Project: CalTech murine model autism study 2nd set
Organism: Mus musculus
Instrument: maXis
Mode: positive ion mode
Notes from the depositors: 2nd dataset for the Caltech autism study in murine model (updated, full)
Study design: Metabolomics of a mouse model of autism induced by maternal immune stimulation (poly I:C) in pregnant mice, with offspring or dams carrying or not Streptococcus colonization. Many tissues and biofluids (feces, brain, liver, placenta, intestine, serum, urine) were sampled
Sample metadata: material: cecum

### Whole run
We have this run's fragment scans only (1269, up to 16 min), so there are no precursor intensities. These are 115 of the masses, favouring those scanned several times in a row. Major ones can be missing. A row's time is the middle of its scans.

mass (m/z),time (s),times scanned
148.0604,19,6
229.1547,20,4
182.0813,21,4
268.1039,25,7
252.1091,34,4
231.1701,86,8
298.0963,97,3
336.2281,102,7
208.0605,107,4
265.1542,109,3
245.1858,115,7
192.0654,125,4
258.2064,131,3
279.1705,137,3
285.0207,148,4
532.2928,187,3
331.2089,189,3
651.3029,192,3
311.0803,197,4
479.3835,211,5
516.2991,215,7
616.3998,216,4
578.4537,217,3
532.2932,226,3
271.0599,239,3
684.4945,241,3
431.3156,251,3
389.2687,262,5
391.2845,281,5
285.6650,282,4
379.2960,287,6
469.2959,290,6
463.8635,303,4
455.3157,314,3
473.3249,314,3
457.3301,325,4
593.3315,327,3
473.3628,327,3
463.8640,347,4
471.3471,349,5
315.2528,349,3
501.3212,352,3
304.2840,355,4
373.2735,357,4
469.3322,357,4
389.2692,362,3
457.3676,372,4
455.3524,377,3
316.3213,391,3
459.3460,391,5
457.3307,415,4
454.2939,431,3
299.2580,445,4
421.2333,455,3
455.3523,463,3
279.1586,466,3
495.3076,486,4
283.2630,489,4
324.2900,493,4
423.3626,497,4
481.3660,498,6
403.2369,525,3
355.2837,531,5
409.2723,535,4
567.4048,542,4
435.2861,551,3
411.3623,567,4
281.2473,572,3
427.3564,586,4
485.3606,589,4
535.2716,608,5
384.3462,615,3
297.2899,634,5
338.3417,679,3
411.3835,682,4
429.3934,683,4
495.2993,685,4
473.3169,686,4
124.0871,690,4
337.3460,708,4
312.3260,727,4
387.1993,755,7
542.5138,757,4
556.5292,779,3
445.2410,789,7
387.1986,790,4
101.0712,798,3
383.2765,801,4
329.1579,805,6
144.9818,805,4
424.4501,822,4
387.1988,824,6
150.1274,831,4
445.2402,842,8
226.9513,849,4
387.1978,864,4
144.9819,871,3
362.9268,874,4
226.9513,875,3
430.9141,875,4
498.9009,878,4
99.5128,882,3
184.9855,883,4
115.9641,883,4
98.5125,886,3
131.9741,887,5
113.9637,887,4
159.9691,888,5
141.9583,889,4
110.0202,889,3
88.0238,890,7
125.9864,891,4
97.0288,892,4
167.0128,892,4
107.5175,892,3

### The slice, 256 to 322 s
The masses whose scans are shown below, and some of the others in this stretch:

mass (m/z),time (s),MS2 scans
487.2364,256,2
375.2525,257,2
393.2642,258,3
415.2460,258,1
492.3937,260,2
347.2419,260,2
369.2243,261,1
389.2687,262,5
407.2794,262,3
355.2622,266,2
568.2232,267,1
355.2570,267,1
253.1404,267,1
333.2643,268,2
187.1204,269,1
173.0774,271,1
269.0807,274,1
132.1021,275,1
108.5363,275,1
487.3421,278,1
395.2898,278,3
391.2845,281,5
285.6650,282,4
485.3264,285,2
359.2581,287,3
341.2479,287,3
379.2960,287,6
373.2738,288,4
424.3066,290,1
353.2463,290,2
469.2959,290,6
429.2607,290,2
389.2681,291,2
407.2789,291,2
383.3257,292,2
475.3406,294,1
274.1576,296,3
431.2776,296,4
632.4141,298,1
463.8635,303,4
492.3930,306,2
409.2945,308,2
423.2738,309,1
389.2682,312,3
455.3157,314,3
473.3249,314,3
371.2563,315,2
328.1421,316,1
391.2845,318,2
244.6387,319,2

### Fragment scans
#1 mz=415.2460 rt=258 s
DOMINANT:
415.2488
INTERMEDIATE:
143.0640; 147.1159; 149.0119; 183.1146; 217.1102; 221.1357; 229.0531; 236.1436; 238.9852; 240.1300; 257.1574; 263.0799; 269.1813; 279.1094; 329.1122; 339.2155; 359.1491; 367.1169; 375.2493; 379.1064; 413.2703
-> Ion formula probably C23H36NaO5+. This ion alone may not settle the call. Much of the strong signal is not assigned to this ion.

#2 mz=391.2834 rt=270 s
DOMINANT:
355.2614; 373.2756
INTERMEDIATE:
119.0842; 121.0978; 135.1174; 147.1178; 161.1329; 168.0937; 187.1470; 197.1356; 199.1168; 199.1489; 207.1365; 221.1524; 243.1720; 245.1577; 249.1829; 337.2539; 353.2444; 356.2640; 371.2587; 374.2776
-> Composition C24H39O4+; not identified further. (p = 0.92). Likely class: Steroids and steroid derivatives.
Assigned peaks:
  135.1174 C10H15+
  147.1178 C11H15+
  161.1329 C12H17+
  187.1470 C14H19+
  199.1489 C15H19+
  221.1524 C14H21O2+
  337.2539 C24H33O+
  355.2614 C24H35O2+
  373.2756 C24H37O3+
Chance of each structure for C24H38O4 [M+H]+:
  3alpha,12beta-Dihydroxy-5beta-chol-9(11)-en-24-oic Acid, CC(CCC(=O)O)C1CCC2C3CCC4CC(O)CCC4(C)C3=CC(O)C12C (0.14)
  7alpha-hydroxy-3-oxo-5beta-cholan-24-oate, CC(CCC(=O)O)C1CCC2C3C(O)CC4CC(=O)CCC4(C)C3CCC12C (0.04)
  none of these (0.82)

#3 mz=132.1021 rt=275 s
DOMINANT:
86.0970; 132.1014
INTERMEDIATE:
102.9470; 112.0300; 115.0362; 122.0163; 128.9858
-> C6H14NO2+; most likely C6H13NO2 as [M+H]+. No structure assigned. (p = 0.99).
Assigned peaks:
  86.0970 C5H12N+
  132.1014 C6H14NO2+ precursor
Chance of each structure for C6H13NO2 [M+H]+:
  Isoleucine, CCC(C)C(N)C(=O)O (0.18)
  Leucine, CC(C)CC(N)C(=O)O (0.05)
  none of these (0.77)

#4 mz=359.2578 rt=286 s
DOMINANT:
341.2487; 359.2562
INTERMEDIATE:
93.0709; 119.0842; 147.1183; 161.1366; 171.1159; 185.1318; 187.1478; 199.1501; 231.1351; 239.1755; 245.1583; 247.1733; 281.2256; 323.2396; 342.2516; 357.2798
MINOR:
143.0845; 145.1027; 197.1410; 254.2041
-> Composition C23H35O3+; not identified further. (p = 0.98).
Assigned peaks:
  93.0709 C7H9+
  143.0845 C11H11+
  145.1027 C11H13+
  147.1183 C11H15+
  171.1159 C13H15+
  185.1318 C14H17+
  187.1478 C14H19+
  281.2256 C21H29+
  323.2396 C23H31O+
  341.2487 C23H33O2+
  359.2562 C23H35O3+ precursor

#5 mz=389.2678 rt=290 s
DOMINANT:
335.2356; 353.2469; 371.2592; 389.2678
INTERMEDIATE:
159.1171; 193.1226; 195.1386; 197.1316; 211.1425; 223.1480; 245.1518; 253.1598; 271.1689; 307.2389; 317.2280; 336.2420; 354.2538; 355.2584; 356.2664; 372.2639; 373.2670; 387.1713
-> Composition C24H37O4+; not identified further. (p = 1.00). Likely class: Steroids and steroid derivatives.
Assigned peaks:
  159.1171 C12H15+
  193.1226 C12H17O2+
  195.1386 C12H19O2+
  197.1316 C15H17+
  271.1689 C18H23O2+
  317.2280 C24H29+
  335.2356 C24H31O+
  353.2469 C24H33O2+
  354.2538 C24H34O2+•
  371.2592 C24H35O3+
  389.2678 C24H37O4+ precursor

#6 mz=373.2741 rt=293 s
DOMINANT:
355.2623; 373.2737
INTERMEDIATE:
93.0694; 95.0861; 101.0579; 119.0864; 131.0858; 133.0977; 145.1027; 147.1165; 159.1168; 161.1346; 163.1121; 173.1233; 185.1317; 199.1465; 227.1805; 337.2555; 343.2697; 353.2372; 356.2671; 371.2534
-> Composition C24H37O3+; not identified further. (p = 0.99). Likely class: Steroids and steroid derivatives.
Assigned peaks:
  93.0694 C7H9+
  95.0861 C7H11+
  119.0864 C9H11+
  131.0858 C10H11+
  145.1027 C11H13+
  147.1165 C11H15+
  159.1168 C12H15+
  163.1121 C11H15O+
  185.1317 C14H17+
  227.1805 C17H23+
  337.2555 C24H33O+
  355.2623 C24H35O2+
  373.2737 C24H37O3+ precursor

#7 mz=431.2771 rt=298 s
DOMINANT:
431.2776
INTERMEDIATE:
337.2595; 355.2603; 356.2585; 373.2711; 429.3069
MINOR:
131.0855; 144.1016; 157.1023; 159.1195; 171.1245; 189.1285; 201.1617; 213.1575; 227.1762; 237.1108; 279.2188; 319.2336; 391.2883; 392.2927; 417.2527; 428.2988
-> Ion formula probably C26H39O5+. This scan alone may not settle the call.

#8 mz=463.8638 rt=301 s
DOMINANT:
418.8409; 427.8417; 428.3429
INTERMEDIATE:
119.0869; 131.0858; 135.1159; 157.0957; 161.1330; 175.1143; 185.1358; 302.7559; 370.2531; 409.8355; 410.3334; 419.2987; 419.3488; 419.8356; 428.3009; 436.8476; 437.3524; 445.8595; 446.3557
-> Losses from the precursor: 2 H2O to 427.8417, CH3NO to 418.8409. Low-mass fragments fit 161.1330 C12H17+, 131.0858 C10H11+, 119.0869 C9H11+.

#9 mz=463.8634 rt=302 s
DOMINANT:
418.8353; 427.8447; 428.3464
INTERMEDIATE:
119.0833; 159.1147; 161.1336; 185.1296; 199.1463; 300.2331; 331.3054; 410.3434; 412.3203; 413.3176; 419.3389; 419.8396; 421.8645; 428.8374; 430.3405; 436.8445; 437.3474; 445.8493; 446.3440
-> Losses from the precursor: 2 H2O to 427.8447. Low-mass fragments fit 161.1336 C12H17+.

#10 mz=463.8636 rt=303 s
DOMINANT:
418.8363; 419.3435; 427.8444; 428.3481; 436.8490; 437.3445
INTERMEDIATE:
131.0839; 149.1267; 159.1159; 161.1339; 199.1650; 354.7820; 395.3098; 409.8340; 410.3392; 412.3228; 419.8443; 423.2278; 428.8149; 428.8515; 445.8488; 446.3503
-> Losses from the precursor: 2 H2O to 427.8444, 3 H2O to 409.8340. Low-mass fragments fit 161.1339 C12H17+.

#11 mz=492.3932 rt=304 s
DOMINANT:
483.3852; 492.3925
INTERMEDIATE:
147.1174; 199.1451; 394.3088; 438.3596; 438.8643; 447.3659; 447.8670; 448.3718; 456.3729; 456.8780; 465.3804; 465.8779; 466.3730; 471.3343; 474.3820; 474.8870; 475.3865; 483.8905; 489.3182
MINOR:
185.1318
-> Losses from the precursor: H2O to 474.3820, HCN to 465.3804, 2 H2O to 456.3729, 3 H2O to 438.3596. Low-mass fragments fit 147.1174 C11H15+.

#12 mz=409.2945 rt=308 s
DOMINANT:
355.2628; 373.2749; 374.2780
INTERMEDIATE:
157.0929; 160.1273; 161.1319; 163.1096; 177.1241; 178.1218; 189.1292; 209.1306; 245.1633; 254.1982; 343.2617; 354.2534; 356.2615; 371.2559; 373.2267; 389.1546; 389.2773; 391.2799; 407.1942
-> C24H41O5+; most likely C24H40O5 as [M+H]+. No structure assigned. (p = 0.76). Likely class: Steroids and steroid derivatives.
Assigned peaks:
  161.1319 C12H17+
  189.1292 C13H17O+
  343.2617 C23H35O2+
  354.2534 C24H34O2+•
  355.2628 C24H35O2+
  373.2749 C24H37O3+

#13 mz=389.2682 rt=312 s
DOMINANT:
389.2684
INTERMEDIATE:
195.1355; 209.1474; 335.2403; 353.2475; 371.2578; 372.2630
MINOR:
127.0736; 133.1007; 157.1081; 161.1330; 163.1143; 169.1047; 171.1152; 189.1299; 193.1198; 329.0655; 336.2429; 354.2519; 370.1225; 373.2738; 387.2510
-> Composition C24H37O4+; not identified further.

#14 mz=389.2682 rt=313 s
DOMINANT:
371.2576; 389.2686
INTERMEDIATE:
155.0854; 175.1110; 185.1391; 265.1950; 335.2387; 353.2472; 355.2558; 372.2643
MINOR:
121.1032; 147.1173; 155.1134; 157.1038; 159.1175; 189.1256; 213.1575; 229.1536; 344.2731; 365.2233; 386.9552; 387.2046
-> Composition C24H37O4+; not identified further. (p = 1.00). Likely class: Steroids and steroid derivatives.
Assigned peaks:
  147.1173 C11H15+
  155.0854 C12H11+
  159.1175 C12H15+
  175.1110 C12H15O+
  335.2387 C24H31O+
  344.2731 C23H36O2+•
  353.2472 C24H33O2+
  371.2576 C24H35O3+
  372.2643 C24H36O3+•
  389.2686 C24H37O4+ precursor
Chance of each structure:
  3,12-Diketocholanic acid, CC(CCC(=O)O)C1CCC2C3CCC4CC(=O)CCC4(C)C3CC(=O)C12C as [M+H]+ (0.07)
  CC(CCC(=O)O)C1CCC2C3C(O)C(O)C4CC(O)CCC4(C)C3CC(O)C12C as [M+H-2H2O]+ (0.04)
  none of these (0.89)

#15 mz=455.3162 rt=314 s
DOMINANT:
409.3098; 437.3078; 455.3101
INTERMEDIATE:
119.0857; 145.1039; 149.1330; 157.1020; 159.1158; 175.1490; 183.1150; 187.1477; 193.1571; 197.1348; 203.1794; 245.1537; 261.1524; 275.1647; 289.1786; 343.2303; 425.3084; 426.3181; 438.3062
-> Losses from the precursor: H2O to 437.3078, CH2O to 425.3084, CH2O2 to 409.3098. Low-mass fragments fit 157.1020 C12H13+, 149.1330 C11H17+, 119.0857 C9H11+.

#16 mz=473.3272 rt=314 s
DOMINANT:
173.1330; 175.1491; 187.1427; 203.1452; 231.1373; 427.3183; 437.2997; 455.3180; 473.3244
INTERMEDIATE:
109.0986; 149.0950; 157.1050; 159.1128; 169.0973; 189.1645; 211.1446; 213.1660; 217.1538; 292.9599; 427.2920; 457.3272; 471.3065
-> Ion formula probably C29H45O5+.

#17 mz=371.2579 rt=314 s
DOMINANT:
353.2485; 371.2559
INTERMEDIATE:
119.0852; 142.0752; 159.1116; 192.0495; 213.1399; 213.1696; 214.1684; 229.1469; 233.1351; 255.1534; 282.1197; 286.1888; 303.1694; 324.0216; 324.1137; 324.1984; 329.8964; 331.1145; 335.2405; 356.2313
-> Ion formula probably C24H35O3+.

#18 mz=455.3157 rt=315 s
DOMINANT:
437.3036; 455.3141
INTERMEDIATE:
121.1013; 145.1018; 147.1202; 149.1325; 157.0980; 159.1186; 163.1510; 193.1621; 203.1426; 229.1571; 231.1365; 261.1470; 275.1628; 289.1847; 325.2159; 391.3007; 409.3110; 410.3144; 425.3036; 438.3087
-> Composition C29H43O4+; not identified further. (p = 1.00).
Assigned peaks:
  121.1013 C9H13+
  145.1018 C11H13+
  149.1325 C11H17+
  203.1426 C14H19O+
  261.1470 C16H21O3+
  275.1628 C17H23O3+
  325.2159 C22H29O2+
  391.3007 C28H39O+
  409.3110 C28H41O2+
  425.3036 C28H41O3+
  437.3036 C29H41O3+
  455.3141 C29H43O4+ precursor

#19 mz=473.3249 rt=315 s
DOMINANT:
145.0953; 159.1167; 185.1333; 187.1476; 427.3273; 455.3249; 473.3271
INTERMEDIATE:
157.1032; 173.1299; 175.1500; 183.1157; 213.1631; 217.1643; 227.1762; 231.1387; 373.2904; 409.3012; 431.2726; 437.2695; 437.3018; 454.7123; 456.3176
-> Ion formula probably C29H45O5+. Much of the strong signal is not assigned to this ion.

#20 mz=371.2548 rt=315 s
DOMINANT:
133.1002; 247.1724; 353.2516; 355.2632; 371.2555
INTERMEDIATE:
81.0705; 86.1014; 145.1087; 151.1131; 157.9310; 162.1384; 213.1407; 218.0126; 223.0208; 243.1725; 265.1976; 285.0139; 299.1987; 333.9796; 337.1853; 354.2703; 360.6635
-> Low-mass fragments fit 151.1131 C10H15O+, 81.0705 C6H9+.

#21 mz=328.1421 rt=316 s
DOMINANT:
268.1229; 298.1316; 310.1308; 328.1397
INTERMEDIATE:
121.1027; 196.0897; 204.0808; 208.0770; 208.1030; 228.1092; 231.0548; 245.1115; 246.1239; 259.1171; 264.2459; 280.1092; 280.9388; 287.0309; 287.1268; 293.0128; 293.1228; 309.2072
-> Losses from the precursor: H2O to 310.1308, CH2O to 298.1316.

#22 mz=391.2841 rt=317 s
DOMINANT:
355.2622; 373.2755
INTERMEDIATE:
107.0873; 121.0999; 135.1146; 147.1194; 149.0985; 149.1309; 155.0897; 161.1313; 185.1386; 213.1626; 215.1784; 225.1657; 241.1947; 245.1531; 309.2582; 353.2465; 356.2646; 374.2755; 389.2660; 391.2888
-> Composition C24H39O4+; not identified further. (p = 0.99). Likely class: Steroids and steroid derivatives.
Assigned peaks:
  213.1626 C16H21+
  215.1784 C16H23+
  241.1947 C18H25+
  245.1531 C16H21O2+
  309.2582 C23H33+
  355.2622 C24H35O2+
  373.2755 C24H37O3+
  391.2888 C24H39O4+ precursor

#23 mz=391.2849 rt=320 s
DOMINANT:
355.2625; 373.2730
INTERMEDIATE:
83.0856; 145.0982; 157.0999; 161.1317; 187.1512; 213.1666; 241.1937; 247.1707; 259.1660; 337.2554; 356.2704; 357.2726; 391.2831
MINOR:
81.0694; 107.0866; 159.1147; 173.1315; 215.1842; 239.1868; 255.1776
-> Composition C24H39O4+; not identified further. (p = 1.00). Likely class: Steroids and steroid derivatives.
Assigned peaks:
  81.0694 C6H9+
  83.0856 C6H11+
  107.0866 C8H11+
  161.1317 C12H17+
  173.1315 C13H17+
  241.1937 C18H25+
  247.1707 C16H23O2+
  337.2554 C24H33O+
  355.2625 C24H35O2+
  356.2704 C24H36O2+•
  373.2730 C24H37O3+
  391.2831 C24H39O4+ precursor

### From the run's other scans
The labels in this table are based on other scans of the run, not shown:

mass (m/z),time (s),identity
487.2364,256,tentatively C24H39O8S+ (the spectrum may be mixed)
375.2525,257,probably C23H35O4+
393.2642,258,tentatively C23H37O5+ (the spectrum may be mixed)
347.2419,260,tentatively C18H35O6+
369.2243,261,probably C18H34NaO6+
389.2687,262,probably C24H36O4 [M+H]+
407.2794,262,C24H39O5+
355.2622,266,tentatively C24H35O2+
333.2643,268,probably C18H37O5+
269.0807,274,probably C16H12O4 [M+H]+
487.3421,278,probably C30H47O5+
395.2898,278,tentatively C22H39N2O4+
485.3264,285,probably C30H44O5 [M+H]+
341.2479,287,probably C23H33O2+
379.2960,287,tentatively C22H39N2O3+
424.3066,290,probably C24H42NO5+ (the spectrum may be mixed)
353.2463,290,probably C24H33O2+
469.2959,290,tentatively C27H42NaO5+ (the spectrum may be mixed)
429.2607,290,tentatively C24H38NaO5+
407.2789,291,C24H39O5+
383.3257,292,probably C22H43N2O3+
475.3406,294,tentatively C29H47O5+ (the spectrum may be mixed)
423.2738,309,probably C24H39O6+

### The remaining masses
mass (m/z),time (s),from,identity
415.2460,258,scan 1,tentatively C23H36NaO5+ (the spectrum may be mixed)
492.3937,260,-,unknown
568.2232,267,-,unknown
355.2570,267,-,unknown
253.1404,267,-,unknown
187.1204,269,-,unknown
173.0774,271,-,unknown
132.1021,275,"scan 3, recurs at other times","probably C6H13NO2 [M+H]+ (perhaps background, or a peak's tail)"
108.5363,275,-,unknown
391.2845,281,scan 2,C24H39O4+
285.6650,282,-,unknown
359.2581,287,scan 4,C23H35O3+
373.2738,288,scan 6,C24H37O3+
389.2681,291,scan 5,C24H37O4+
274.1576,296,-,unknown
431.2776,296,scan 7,tentatively C26H39O5+
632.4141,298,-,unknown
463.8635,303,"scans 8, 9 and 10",unknown
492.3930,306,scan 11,unknown
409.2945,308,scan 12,probably C24H40O5 [M+H]+
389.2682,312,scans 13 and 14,probably C24H37O4+
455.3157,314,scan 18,C29H43O4+
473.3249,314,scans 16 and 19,tentatively C29H45O5+
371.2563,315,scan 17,tentatively C24H35O3+
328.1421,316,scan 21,unknown
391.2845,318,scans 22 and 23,C24H39O4+
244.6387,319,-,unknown